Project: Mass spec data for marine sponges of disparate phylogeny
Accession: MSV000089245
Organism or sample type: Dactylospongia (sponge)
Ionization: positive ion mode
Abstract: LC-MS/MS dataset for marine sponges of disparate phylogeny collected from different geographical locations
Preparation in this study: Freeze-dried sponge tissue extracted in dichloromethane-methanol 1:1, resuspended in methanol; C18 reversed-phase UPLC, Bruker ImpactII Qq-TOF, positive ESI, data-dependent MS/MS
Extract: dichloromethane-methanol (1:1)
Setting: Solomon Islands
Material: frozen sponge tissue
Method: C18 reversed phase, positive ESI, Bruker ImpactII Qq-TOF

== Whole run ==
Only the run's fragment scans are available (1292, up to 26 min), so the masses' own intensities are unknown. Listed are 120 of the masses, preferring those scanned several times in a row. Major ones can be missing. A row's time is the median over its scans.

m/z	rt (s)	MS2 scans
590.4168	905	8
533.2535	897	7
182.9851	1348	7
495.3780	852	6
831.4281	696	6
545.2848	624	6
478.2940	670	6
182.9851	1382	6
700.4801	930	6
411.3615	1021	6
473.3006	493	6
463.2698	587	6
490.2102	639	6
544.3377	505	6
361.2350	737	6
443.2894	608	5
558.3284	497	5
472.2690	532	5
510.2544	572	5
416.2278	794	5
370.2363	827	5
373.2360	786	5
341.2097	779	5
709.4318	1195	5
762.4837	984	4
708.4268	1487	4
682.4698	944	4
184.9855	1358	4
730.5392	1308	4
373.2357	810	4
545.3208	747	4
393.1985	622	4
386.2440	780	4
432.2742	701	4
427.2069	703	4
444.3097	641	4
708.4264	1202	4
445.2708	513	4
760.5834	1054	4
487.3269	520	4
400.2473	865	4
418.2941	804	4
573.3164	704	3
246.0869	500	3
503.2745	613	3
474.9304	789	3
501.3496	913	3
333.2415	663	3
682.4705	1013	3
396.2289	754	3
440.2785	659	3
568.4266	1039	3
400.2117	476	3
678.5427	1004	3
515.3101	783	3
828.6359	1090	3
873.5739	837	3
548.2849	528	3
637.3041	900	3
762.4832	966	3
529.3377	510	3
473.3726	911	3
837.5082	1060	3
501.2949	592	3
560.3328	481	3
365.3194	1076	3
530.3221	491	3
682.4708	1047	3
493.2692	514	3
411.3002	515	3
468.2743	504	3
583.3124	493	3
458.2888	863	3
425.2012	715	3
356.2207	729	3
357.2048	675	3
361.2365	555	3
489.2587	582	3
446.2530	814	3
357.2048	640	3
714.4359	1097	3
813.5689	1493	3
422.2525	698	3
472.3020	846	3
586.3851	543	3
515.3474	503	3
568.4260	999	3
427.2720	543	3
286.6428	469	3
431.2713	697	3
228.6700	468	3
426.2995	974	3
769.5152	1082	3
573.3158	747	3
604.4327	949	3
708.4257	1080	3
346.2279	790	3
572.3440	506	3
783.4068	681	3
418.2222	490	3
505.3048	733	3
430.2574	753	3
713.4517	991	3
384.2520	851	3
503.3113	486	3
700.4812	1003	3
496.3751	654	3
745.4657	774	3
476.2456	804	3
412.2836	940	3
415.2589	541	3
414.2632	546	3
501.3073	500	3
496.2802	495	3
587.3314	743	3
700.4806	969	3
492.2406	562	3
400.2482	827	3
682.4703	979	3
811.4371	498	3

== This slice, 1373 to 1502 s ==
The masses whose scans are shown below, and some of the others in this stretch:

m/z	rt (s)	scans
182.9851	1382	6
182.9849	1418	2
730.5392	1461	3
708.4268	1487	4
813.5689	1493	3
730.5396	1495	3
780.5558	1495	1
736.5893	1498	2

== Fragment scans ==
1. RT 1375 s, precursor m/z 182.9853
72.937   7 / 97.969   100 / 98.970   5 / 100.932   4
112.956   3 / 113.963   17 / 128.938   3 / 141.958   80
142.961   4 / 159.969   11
Reads as inorganic or metal-containing ion. Estimated probability 0.80.

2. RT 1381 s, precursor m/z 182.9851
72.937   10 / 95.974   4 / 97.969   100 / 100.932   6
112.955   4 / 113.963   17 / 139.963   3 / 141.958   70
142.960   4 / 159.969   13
Reads as inorganic or metal-containing ion. Estimated probability 0.80.

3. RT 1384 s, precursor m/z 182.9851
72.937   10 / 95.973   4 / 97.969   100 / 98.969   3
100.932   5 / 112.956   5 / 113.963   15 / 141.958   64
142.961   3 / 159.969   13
Reads as inorganic or metal-containing ion. Estimated probability 0.80.

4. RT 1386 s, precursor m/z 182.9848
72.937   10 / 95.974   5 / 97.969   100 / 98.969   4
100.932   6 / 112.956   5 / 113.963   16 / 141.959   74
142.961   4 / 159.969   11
Reads as inorganic or metal-containing ion. Estimated probability 0.80.

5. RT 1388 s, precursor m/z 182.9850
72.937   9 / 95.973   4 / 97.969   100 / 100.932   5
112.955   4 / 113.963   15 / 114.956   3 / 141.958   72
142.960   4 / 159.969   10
Reads as inorganic or metal-containing ion. Estimated probability 0.80.

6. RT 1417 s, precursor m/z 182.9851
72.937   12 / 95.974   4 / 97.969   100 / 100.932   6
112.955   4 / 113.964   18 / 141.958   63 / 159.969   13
Reads as inorganic or metal-containing ion. Estimated probability 0.80.

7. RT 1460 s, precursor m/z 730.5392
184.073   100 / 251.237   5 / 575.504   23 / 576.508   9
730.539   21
Ion C40H77NO8P+, likely [M+H]+ of C40H76NO8P; structure open. Estimated probability 0.88. Likely class: Glycerophospholipids.
Structure candidates for C40H76NO8P [M+H]+, most likely first: PE-NMe(18:1(11Z)/16:1(9Z)), CCCCCCC=CCCCCCCCCCC(=O)OCC(COP(=O)(O)OCCNC)OC(=O)CCCCCCCC=CCCCCCC (0.10); PE-NMe(16:1(9Z)/18:1(9Z)), CCCCCCC=CCCCCCCCC(=O)OCC(COP(=O)(O)OCCNC)OC(=O)CCCCCCCC=CCCCCCCCC (0.07); CCCCCCCC=CCCCCCCCC(=O)OCC(COP(=O)(O)OCCNC)OC(=O)CCCCCCCC=CCCCCCCC (in silico) (0.03); none of these (0.80)
Fragment ions: m/z 184.073 C5H15NO4P+; m/z 251.237 C17H31O+; m/z 575.504 C37H67O4+; m/z 730.539 precursor

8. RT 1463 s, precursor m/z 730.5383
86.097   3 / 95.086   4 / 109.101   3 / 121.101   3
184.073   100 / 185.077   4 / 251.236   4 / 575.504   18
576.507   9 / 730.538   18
Fragments are those of a phosphatidylcholine. Mass fits PC 32:2, C40H76NO8P, as [M+H]+.
Fragment ions: m/z 95.086 C7H11+; m/z 184.073 C5H15NO4P+; m/z 575.504 C37H67O4+; m/z 730.538 precursor

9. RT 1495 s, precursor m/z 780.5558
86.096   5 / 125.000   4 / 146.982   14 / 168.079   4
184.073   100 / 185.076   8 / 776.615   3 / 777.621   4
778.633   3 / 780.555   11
Ion C44H79NO8P+, likely [M+H]+ of C44H78NO8P; structure open. Estimated probability 0.97.
Fragment ions: m/z 86.096 C5H12N+; m/z 184.073 C5H15NO4P+; m/z 780.555 precursor

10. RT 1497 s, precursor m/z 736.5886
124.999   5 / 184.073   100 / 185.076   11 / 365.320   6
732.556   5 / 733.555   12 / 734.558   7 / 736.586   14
Tentatively the lipid PC O-32:0;O (C40H82NO8P, [M+H]+). Estimated probability 0.81.
Fragment ions: m/z 124.999 C2H6O4P+; m/z 184.073 C5H15NO4P+; m/z 736.586 precursor

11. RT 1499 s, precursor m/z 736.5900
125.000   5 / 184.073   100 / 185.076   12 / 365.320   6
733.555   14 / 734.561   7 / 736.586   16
Tentatively the lipid PC O-32:0;O (C40H82NO8P, [M+H]+). Estimated probability 0.81.
Fragment ions: m/z 125.000 C2H6O4P+; m/z 184.073 C5H15NO4P+; m/z 736.586 precursor

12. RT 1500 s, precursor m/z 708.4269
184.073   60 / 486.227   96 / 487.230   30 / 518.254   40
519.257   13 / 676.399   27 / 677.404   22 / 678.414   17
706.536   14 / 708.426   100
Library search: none. No formula scored well. Precursor loses CH2O to 678.414, CH4O to 676.399.

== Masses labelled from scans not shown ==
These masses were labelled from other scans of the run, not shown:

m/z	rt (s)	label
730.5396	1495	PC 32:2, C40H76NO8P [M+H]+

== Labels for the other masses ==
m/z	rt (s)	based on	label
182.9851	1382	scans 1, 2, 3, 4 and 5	probably an inorganic or metal-containing ion
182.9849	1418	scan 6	probably an inorganic or metal-containing ion
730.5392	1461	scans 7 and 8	PC 32:2, C40H76NO8P [M+H]+
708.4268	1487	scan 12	unknown
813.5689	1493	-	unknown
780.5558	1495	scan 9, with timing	probably C44H78NO8P [M+H]+, though it may just be [M+2Na-H]+ of the molecule that gives 736.5893 (tentatively PC O-32:0;O)
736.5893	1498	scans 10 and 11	tentatively PC O-32:0;O, C40H82NO8P [M+H]+